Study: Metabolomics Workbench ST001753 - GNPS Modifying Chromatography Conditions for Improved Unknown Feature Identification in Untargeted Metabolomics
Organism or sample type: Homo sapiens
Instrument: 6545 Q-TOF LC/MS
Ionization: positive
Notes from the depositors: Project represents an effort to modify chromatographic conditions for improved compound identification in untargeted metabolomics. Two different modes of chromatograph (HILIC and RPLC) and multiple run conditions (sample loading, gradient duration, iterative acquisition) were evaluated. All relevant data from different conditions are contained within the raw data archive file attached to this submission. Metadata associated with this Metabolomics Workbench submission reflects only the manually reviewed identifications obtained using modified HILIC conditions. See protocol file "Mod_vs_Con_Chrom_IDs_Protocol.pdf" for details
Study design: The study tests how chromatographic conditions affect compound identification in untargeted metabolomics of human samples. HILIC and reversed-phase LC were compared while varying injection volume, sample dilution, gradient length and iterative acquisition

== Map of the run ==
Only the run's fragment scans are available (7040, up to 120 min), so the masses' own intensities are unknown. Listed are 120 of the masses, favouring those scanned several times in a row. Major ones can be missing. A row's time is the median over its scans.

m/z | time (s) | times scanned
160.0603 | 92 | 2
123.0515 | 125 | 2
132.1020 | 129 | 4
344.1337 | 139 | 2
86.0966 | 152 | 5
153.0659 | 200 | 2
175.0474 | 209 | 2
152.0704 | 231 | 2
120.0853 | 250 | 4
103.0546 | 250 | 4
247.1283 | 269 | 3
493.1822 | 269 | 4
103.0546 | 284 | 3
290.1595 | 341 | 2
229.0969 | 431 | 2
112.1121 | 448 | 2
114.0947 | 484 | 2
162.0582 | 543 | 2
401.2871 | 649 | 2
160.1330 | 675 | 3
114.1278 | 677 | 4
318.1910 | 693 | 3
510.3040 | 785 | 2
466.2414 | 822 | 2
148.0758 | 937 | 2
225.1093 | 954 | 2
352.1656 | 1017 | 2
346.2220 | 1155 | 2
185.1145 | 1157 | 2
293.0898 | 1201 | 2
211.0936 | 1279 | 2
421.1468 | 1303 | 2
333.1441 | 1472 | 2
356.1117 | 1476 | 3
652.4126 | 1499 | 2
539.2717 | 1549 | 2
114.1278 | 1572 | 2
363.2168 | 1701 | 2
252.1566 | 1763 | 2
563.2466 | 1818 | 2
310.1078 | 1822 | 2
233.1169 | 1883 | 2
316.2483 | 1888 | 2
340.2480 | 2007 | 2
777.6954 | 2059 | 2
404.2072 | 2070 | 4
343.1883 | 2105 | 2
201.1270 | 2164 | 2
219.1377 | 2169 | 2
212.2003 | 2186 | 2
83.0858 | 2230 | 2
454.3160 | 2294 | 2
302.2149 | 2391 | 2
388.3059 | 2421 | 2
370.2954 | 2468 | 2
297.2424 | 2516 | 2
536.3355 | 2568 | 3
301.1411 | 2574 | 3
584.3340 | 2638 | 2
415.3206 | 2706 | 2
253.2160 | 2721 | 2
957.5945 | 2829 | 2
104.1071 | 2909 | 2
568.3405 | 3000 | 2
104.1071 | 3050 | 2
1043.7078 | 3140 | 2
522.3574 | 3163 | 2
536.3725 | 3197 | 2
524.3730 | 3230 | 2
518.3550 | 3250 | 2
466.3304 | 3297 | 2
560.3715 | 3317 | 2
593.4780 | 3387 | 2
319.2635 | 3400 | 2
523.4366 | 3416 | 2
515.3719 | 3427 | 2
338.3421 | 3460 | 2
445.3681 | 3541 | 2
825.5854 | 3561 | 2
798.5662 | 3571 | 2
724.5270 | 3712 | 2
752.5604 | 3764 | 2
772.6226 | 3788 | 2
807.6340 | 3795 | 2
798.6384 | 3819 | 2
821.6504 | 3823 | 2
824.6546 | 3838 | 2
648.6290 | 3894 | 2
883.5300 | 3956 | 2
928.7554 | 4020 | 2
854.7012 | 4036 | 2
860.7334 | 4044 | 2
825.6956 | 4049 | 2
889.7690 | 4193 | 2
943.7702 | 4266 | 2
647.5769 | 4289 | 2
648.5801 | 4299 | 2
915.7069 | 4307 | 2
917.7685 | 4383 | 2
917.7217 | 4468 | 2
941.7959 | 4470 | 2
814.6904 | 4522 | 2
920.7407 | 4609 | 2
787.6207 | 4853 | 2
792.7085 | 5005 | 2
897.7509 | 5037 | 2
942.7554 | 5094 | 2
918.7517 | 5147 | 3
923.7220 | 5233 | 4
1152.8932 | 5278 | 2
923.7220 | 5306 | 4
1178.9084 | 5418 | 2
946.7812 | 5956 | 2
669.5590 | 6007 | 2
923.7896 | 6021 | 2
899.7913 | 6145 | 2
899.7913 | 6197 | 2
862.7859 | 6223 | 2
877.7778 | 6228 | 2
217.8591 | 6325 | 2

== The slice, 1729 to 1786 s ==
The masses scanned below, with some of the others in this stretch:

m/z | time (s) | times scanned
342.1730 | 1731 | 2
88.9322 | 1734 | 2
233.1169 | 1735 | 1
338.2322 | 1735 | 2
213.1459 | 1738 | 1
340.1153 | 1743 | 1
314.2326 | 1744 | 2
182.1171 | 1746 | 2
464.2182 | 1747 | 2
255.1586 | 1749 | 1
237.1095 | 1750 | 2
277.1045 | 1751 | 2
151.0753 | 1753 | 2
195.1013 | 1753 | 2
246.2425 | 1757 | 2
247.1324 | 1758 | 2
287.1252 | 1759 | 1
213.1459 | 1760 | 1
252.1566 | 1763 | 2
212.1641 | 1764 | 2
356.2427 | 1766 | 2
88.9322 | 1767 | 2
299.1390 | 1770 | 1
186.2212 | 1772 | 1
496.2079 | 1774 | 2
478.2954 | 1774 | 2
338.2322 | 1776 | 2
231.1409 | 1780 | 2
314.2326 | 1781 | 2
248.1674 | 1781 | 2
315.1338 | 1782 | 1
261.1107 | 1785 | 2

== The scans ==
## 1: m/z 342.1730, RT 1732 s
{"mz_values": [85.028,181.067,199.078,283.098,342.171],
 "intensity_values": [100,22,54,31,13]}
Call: Mass differences fit C3H9N to 283.098. Candidate ion formulas, none certain: C17H28NO4S+ 0.70. Top candidate: [M+H]+ of C17H27NO4S. Assuming C17H28NO4S+: assigned product ions: 283.098 C14H19O4S+, 199.078 C10H15O2S+, 181.067 C10H13OS+, 85.028 C4H5O2+. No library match.

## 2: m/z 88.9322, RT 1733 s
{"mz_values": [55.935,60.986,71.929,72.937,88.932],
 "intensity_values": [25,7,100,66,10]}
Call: Likely inorganic or metal-containing ion. Confidence 0.80.

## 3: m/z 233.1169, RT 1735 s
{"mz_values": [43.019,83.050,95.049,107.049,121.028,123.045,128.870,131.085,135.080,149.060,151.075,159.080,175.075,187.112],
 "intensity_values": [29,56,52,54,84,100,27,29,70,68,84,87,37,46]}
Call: The ion is C14H17O3+. Confidence 0.99.
Assigned peaks:
83.050 C5H7O+
95.049 C6H7O+
107.049 C7H7O+
121.028 C7H5O2+
123.045 C7H7O2+
131.085 C10H11+
135.080 C9H11O+ (C5H6O2 lost)
149.060 C9H9O2+ (C5H8O lost)
151.075 C9H11O2+ (C5H6O lost)
159.080 C11H11O+ (C3H6O2 lost)
175.075 C11H11O2+ (C3H6O lost)
187.112 C13H15O+ (CH2O2 lost)

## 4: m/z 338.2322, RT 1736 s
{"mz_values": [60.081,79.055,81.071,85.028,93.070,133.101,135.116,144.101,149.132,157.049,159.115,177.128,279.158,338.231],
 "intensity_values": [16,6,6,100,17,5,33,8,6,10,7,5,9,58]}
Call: Lipid: CAR 12:3 (C19H31NO4, [M+H]+).
Assigned peaks:
60.081 C3H10N+
79.055 C6H7+
85.028 C4H5O2+
93.070 C7H9+
133.101 C10H13+
135.116 C10H15+
144.101 C7H14NO2+
149.132 C11H17+
157.049 C7H9O4+
177.128 C12H17O+
279.158 C16H23O4+ (C3H9N lost)
338.231 C19H32NO4+ (precursor)

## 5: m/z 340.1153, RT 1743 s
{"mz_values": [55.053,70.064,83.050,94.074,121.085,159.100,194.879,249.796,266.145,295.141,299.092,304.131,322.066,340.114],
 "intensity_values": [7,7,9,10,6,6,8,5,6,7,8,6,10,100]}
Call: By mass alone: 121.085 C5H13O3+, 55.053 C4H7+. No confident formula. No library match.

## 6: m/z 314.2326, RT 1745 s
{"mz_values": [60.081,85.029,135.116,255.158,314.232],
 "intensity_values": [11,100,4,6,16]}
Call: The ion is C17H32NO4+. Confidence 1.00.
Assigned peaks:
60.081 C3H10N+
85.029 C4H5O2+
135.116 C10H15+
255.158 C14H23O4+ (C3H9N lost)
314.232 C17H32NO4+ (precursor)

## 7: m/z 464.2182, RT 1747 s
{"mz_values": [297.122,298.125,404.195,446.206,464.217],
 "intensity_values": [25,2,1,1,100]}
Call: Likely formula C26H29N3O5 ([M+H]+, ion C26H30N3O5+). Confidence 0.83. Likely class: Tetrapyrroles and derivatives.
Assigned peaks:
297.122 C17H17N2O3+
404.195 C24H26N3O3+ (C2H4O2 lost)
446.206 C26H28N3O4+ (H2O lost)
464.217 C26H30N3O5+ (precursor)

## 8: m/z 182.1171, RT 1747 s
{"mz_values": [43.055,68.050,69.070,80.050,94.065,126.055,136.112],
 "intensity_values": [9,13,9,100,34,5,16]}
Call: Tentatively 4-methyl-2-(1h-pyrrol-1-yl)pentanoic acid, CC(C)CC(C(=O)O)n1cccc1 (C10H15NO2, [M+H]+). Confidence 0.70.
Assigned peaks:
43.055 C3H7+
68.050 C4H6N+
69.070 C5H9+
80.050 C5H6N+
94.065 C6H8N+ (C4H8O2 lost)
126.055 C6H8NO2+ (C4H8 lost)
136.112 C9H14N+ (CH2O2 lost)
Ranked candidates for C10H15NO2 [M+H]+:
4-methyl-2-(1h-pyrrol-1-yl)pentanoic acid, CC(C)CC(C(=O)O)n1cccc1 (70%)
3-methyl-2-(pyrrol-1-ylmethyl)butanoic acid, CC(C)C(Cn1cccc1)C(=O)O (3%)
other (27%)

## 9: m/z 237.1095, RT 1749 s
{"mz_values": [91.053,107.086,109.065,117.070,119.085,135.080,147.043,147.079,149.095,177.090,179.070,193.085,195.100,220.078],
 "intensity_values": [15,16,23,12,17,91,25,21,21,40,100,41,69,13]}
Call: By mass alone: 109.065 C7H9O+, 107.086 C8H11+. No confident formula. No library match.

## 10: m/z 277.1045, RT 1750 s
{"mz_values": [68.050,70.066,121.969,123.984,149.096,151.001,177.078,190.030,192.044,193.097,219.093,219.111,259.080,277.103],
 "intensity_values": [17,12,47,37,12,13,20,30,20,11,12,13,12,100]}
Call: By mass alone: 149.096 C10H13O+, 68.050 C4H6N+. No confident formula. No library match.

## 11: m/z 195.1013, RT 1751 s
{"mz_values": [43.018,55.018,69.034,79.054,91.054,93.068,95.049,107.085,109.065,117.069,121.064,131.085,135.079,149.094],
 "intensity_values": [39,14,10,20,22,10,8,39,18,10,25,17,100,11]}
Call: The ion is C11H15O3+. Confidence 1.00.
Assigned peaks:
43.018 C2H3O+
55.018 C3H3O+
69.034 C4H5O+
79.054 C6H7+
91.054 C7H7+
95.049 C6H7O+
107.085 C8H11+ (C3H4O3 lost)
109.065 C7H9O+ (C4H6O2 lost)
117.069 C9H9+ (C2H6O3 lost)
121.064 C8H9O+ (C3H6O2 lost)
131.085 C10H11+ (CH2O2 + H2O lost)
135.079 C9H11O+ (C2H4O2 lost)

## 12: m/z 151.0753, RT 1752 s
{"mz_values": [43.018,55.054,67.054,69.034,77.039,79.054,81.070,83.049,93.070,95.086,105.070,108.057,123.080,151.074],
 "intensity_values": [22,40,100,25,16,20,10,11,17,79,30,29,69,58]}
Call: The ion is C9H11O2+. Confidence 1.00.
Assigned peaks:
43.018 C2H3O+
55.054 C4H7+ (C5H4O2 lost)
67.054 C5H7+ (C4H4O2 lost)
69.034 C4H5O+ (C5H6O lost)
77.039 C6H5+ (C3H6O2 lost)
79.054 C6H7+ (C3H4O2 lost)
81.070 C6H9+ (C3H2O2 lost)
83.049 C5H7O+ (C4H4O lost)
93.070 C7H9+ (C2H2O2 lost)
95.086 C7H11+ (C2O2 lost)
105.070 C8H9+ (CH2O2 lost)
108.057 C7H8O+•
123.080 C8H11O+ (CO lost)
151.074 C9H11O2+ (precursor)

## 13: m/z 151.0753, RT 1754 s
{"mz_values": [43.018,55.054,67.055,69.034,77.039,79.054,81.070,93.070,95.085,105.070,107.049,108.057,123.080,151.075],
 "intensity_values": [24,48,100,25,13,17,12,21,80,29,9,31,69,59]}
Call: The ion is C9H11O2+. Confidence 1.00.
Assigned peaks:
43.018 C2H3O+
55.054 C4H7+ (C5H4O2 lost)
67.055 C5H7+ (C4H4O2 lost)
69.034 C4H5O+ (C5H6O lost)
77.039 C6H5+ (C3H6O2 lost)
79.054 C6H7+ (C3H4O2 lost)
81.070 C6H9+ (C3H2O2 lost)
93.070 C7H9+ (C2H2O2 lost)
95.085 C7H11+ (C2O2 lost)
105.070 C8H9+ (CH2O2 lost)
107.049 C7H7O+ (C2H4O lost)
108.057 C7H8O+•
123.080 C8H11O+ (CO lost)
151.075 C9H11O2+ (precursor)

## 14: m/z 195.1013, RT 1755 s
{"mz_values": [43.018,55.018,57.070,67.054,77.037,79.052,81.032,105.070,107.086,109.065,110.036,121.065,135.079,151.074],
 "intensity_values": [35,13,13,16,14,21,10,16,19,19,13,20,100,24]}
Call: The ion is C11H15O3+. Confidence 1.00.
Assigned peaks:
43.018 C2H3O+
55.018 C3H3O+
57.070 C4H9+
67.054 C5H7+
81.032 C5H5O+
105.070 C8H9+ (C3H6O3 lost)
107.086 C8H11+ (C3H4O3 lost)
109.065 C7H9O+ (C4H6O2 lost)
110.036 C6H6O2+•
121.065 C8H9O+ (C3H6O2 lost)
135.079 C9H11O+ (C2H4O2 lost)

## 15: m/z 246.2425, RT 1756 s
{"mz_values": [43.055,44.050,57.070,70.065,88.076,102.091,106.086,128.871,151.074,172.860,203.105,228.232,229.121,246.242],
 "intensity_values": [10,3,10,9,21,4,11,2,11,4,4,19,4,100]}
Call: Likely formula C14H31NO2 ([M+H]+, ion C14H32NO2+). Confidence 0.81.
Assigned peaks:
43.055 C3H7+
44.050 C2H6N+
57.070 C4H9+
70.065 C4H8N+
88.076 C4H10NO+
102.091 C5H12NO+
106.086 C4H12NO2+
228.232 C14H30NO+ (H2O lost)
246.242 C14H32NO2+ (precursor)
Ranked candidates:
2-[decyl(2-hydroxyethyl)amino]ethanol, CCCCCCCCCCN(CCO)CCO as [M+H]+ (39%)
Myristic acid, CCCCCCCCCCCCCC(=O)O as [M+NH4]+ (28%)
other (33%)

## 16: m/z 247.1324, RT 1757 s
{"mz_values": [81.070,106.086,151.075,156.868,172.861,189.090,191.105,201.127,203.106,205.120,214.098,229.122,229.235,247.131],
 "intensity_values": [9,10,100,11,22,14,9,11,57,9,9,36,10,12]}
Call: The ion is C15H19O3+. Confidence 1.00.
Assigned peaks:
81.070 C6H9+
151.075 C9H11O2+ (C6H8O lost)
201.127 C14H17O+ (CH2O2 lost)
203.106 C13H15O2+ (C2H4O lost)
229.122 C15H17O2+ (H2O lost)
247.131 C15H19O3+ (precursor)
Ranked candidates for C15H20O4 [M+H-H2O]+:
Gamma-CEHC, Cc1c(O)cc2c(c1C)OC(C)(CCC(=O)O)CC2 (36%)
Cc1cc2c(c(C)c1O)CCC(C)(CCC(=O)O)O2 (8%)
Cc1cc(O)c(C)c2c1OC(C)(CCC(=O)O)CC2 (6%)
other (50%)

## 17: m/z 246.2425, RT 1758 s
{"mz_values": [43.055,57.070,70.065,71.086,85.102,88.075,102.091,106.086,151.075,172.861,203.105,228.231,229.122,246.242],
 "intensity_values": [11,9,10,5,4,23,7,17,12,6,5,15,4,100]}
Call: The ion is C14H32NO2+. Confidence 1.00.
Assigned peaks:
43.055 C3H7+
57.070 C4H9+
70.065 C4H8N+
71.086 C5H11+
85.102 C6H13+
88.075 C4H10NO+
102.091 C5H12NO+
106.086 C4H12NO2+
228.231 C14H30NO+ (H2O lost)
246.242 C14H32NO2+ (precursor)
Ranked candidates:
2-[decyl(2-hydroxyethyl)amino]ethanol, CCCCCCCCCCN(CCO)CCO as [M+H]+ (32%)
Myristic acid, CCCCCCCCCCCCCC(=O)O as [M+NH4]+ (17%)
2-[2-hydroxyethyl(8-methylnonyl)amino]ethanol, CC(C)CCCCCCCN(CCO)CCO as [M+H]+ (3%)
other (48%)

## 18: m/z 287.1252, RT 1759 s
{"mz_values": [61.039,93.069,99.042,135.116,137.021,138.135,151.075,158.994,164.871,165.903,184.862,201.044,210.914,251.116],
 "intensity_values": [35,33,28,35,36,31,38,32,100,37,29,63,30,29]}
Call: Best ion formula, uncertain: C15H20NaO4+. Much of the strong signal is not assigned to this ion.

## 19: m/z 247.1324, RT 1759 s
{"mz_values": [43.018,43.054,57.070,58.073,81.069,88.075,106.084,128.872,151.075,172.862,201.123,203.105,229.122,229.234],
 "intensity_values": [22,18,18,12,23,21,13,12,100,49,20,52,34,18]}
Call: The ion is C15H19O3+. Confidence 0.99.
Assigned peaks:
43.018 C2H3O+
43.054 C3H7+
57.070 C4H9+
81.069 C6H9+
151.075 C9H11O2+ (C6H8O lost)
203.105 C13H15O2+ (C2H4O lost)
229.122 C15H17O2+ (H2O lost)

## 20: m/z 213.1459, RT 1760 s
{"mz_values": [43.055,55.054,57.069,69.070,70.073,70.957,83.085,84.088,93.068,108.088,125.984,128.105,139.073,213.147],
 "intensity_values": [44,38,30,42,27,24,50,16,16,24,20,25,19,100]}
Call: By mass alone: 83.085 C6H11+, 57.069 C4H9+, 43.055 C3H7+. No confident formula. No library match.

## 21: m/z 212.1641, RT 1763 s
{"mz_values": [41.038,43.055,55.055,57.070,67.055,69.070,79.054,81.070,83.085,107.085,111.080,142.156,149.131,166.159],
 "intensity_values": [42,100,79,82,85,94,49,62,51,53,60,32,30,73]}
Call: The ion is C12H22NO2+. Confidence 0.99.
Assigned peaks:
41.038 C3H5+
43.055 C3H7+
55.055 C4H7+
57.070 C4H9+
67.055 C5H7+
69.070 C5H9+
79.054 C6H7+
81.070 C6H9+
83.085 C6H11+
107.085 C8H11+
111.080 C7H11O+
149.131 C11H17+ (CH5NO2 lost)
166.159 C11H20N+ (CH2O2 lost)

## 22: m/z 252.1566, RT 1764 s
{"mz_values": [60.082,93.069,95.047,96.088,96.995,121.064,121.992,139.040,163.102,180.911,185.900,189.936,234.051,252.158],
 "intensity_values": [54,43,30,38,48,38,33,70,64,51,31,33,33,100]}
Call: No confident formula. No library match.

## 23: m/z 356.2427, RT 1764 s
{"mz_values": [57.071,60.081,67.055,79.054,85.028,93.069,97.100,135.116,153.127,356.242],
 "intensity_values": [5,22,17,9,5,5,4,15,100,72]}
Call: Likely formula C19H33NO5 ([M+H]+, ion C19H34NO5+). Confidence 0.80.
Assigned peaks:
57.071 C4H9+
60.081 C3H10N+
67.055 C5H7+
79.054 C6H7+
85.028 C4H5O2+
93.069 C7H9+
97.100 C7H13+
135.116 C10H15+
153.127 C10H17O+
356.242 C19H34NO5+ (precursor)

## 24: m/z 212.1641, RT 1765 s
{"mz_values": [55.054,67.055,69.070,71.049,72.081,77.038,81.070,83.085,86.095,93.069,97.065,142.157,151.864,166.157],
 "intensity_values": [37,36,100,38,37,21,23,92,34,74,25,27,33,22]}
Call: The ion is C12H22NO2+. Confidence 0.99.
Assigned peaks:
55.054 C4H7+
67.055 C5H7+
69.070 C5H9+
71.049 C4H7O+
72.081 C4H10N+
77.038 C6H5+
81.070 C6H9+
83.085 C6H11+
93.069 C7H9+
97.065 C6H9O+

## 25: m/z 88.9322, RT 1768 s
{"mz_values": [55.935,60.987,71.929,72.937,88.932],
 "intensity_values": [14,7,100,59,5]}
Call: Likely inorganic or metal-containing ion. Confidence 0.80.

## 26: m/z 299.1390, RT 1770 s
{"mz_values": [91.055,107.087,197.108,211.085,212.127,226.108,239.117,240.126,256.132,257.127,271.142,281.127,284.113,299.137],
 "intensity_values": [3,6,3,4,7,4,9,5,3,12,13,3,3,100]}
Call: The ion is C17H19N2O3+. Confidence 0.97.
Assigned peaks:
91.055 C7H7+
239.117 C15H15N2O+ (C2H4O2 lost)
240.126 C15H16N2O+•
256.132 C16H18NO2+ (HNCO lost)
257.127 C15H17N2O2+ (C2H2O lost)
271.142 C16H19N2O2+ (CO lost)
281.127 C17H17N2O2+ (H2O lost)
299.137 C17H19N2O3+ (precursor)

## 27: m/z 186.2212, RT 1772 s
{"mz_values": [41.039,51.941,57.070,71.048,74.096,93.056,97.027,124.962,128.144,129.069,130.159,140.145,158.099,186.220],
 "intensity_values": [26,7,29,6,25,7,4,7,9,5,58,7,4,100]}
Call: Best ion formula, uncertain: C12H28N+. The call may need more than this one scan. Confidence 0.84.
Assigned peaks:
41.039 C3H5+
57.070 C4H9+
74.096 C4H12N+
128.144 C8H18N+ (C4H10 lost)
130.159 C8H20N+ (C4H8 lost)
186.220 C12H28N+ (precursor)

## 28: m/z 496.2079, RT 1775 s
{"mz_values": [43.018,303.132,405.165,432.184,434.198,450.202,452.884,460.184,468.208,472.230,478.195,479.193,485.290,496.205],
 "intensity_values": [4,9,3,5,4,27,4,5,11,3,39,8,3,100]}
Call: Likely formula C26H29N3O7 ([M+H]+, ion C26H30N3O7+). Confidence 0.76.
Assigned peaks:
43.018 C2H3O+
303.132 C16H19N2O4+
405.165 C20H25N2O7+ (C6H5N lost)
450.202 C25H28N3O5+ (CH2O2 lost)
460.184 C26H26N3O5+ (2 H2O lost)
478.195 C26H28N3O6+ (H2O lost)
496.205 C26H30N3O7+ (precursor)

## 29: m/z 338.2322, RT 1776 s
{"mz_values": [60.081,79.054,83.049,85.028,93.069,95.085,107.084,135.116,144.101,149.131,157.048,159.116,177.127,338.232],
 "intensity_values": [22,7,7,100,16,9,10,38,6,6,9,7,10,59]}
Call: Likely formula C19H31NO4 ([M+H]+, ion C19H32NO4+). Confidence 0.80.
Assigned peaks:
60.081 C3H10N+
79.054 C6H7+
83.049 C5H7O+
85.028 C4H5O2+
93.069 C7H9+
95.085 C7H11+
107.084 C8H11+
135.116 C10H15+
144.101 C7H14NO2+
149.131 C11H17+
157.048 C7H9O4+
159.116 C12H15+
177.127 C12H17O+
338.232 C19H32NO4+ (precursor)

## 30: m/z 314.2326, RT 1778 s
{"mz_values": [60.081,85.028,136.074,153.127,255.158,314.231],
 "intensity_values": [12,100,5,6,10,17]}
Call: Lipid: CAR 10:1 (C17H31NO4, [M+H]+).
Assigned peaks:
60.081 C3H10N+
85.028 C4H5O2+
153.127 C10H17O+
255.158 C14H23O4+ (C3H9N lost)
314.231 C17H32NO4+ (precursor)

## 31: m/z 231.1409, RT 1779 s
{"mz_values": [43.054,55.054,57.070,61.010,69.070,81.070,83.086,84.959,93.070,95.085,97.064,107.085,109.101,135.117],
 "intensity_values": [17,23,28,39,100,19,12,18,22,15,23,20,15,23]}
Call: The ion is C12H23O2S+. Confidence 0.99.
Assigned peaks:
43.054 C3H7+
55.054 C4H7+
57.070 C4H9+
61.010 C2H5S+
69.070 C5H9+
81.070 C6H9+
83.086 C6H11+
93.070 C7H9+
95.085 C7H11+
97.064 C6H9O+
107.085 C8H11+
109.101 C8H13+
135.117 C10H15+

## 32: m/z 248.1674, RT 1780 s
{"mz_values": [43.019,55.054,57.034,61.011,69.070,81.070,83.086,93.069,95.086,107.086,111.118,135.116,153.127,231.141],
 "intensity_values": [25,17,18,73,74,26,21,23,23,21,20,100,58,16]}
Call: The ion is C12H26NO2S+. Another ion of the same compound would help confirm this. Confidence 0.92.
Assigned peaks:
43.019 C2H3O+
55.054 C4H7+
57.034 C3H5O+
61.011 C2H5S+
69.070 C5H9+
81.070 C6H9+
83.086 C6H11+
93.069 C7H9+
95.086 C7H11+
107.086 C8H11+
135.116 C10H15+
153.127 C10H17O+
231.141 C12H23O2S+ (NH3 lost)

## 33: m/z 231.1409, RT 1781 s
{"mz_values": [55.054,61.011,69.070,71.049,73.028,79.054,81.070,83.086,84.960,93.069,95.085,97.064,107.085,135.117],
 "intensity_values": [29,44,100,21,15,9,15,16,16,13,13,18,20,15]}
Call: The ion is C12H23O2S+. This scan alone may not settle the call. Confidence 0.97.
Assigned peaks:
55.054 C4H7+
61.011 C2H5S+
69.070 C5H9+
71.049 C4H7O+
73.028 C3H5O2+
79.054 C6H7+
81.070 C6H9+
83.086 C6H11+
93.069 C7H9+
95.085 C7H11+
97.064 C6H9O+
107.085 C8H11+
135.117 C10H15+

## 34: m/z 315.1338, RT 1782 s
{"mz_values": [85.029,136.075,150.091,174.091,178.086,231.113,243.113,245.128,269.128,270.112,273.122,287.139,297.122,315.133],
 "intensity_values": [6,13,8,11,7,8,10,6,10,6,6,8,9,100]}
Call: Best ion formula, uncertain: C17H19N2O4+. Confidence 0.76.
Assigned peaks:
85.029 C4H5O2+
136.075 C8H10NO+
150.091 C9H12NO+
174.091 C11H12NO+
178.086 C10H12NO2+
231.113 C13H15N2O2+ (C4H4O2 lost)
243.113 C14H15N2O2+ (C3H4O2 lost)
245.128 C14H17N2O2+ (C3H2O2 lost)
269.128 C16H17N2O2+ (CH2O2 lost)
270.112 C16H16NO3+ (CH3NO lost)
273.122 C15H17N2O3+ (C2H2O lost)
287.139 C16H19N2O3+ (CO lost)
297.122 C17H17N2O3+ (H2O lost)
315.133 C17H19N2O4+ (precursor)

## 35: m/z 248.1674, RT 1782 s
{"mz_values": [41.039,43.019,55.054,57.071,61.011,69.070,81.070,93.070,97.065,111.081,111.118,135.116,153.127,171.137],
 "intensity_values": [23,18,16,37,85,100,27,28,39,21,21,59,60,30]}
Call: The ion is C12H26NO2S+. Confidence 0.98.
Assigned peaks:
41.039 C3H5+
55.054 C4H7+
57.071 C4H9+
61.011 C2H5S+
69.070 C5H9+
81.070 C6H9+
93.070 C7H9+
97.065 C6H9O+
111.081 C7H11O+
135.116 C10H15+
153.127 C10H17O+
171.137 C10H19O2+ (C2H7NS lost)

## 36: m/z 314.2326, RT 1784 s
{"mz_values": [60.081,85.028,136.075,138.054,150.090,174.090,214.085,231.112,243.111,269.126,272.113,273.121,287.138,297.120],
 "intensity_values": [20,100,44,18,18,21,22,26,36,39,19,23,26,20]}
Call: Best ion formula, uncertain: C17H32NO4+. Much of the strong signal is not assigned to this ion.

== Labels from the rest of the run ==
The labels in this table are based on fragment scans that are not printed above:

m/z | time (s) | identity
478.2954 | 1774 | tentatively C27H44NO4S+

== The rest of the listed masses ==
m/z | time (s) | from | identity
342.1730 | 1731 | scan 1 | unassigned
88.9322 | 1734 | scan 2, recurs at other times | probably an inorganic or metal-containing ion (perhaps background, or a peak's tail)
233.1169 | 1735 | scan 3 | C14H17O3+
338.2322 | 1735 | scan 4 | CAR 12:3, C19H31NO4 [M+H]+
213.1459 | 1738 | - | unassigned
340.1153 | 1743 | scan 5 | unassigned
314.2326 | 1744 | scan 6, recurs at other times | C17H32NO4+ (perhaps background, or a peak's tail)
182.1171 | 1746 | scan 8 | tentatively 4-methyl-2-(1h-pyrrol-1-yl)pentanoic acid, C10H15NO2 [M+H]+
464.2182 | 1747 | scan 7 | probably C26H29N3O5 [M+H]+
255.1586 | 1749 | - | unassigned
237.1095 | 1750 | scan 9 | unassigned
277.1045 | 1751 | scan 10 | unassigned
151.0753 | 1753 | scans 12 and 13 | C9H11O2+
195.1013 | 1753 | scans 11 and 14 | C11H15O3+
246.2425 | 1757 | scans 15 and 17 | probably C14H31NO2 [M+H]+
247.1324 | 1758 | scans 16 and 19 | C15H19O3+
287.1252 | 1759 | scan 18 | tentatively C15H20NaO4+ (the spectrum may be mixed)
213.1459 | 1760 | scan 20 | unassigned
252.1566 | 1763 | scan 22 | unassigned
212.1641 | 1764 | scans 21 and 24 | C12H22NO2+
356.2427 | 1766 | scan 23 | probably C19H33NO5 [M+H]+
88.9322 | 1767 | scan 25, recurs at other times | probably an inorganic or metal-containing ion (perhaps background, or a peak's tail)
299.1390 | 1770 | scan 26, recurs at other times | C17H19N2O3+ (perhaps background, or a peak's tail)
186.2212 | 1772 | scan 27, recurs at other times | tentatively C12H28N+ (perhaps background, or a peak's tail)
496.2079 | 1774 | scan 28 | probably C26H29N3O7 [M+H]+
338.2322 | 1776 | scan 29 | probably C19H31NO4 [M+H]+
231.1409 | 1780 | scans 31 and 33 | C12H23O2S+
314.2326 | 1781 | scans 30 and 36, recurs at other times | CAR 10:1, C17H31NO4 [M+H]+ (perhaps background, or a peak's tail)
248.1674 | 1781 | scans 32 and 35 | probably C12H26NO2S+
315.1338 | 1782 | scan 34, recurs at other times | tentatively C17H19N2O4+ (perhaps background, or a peak's tail)
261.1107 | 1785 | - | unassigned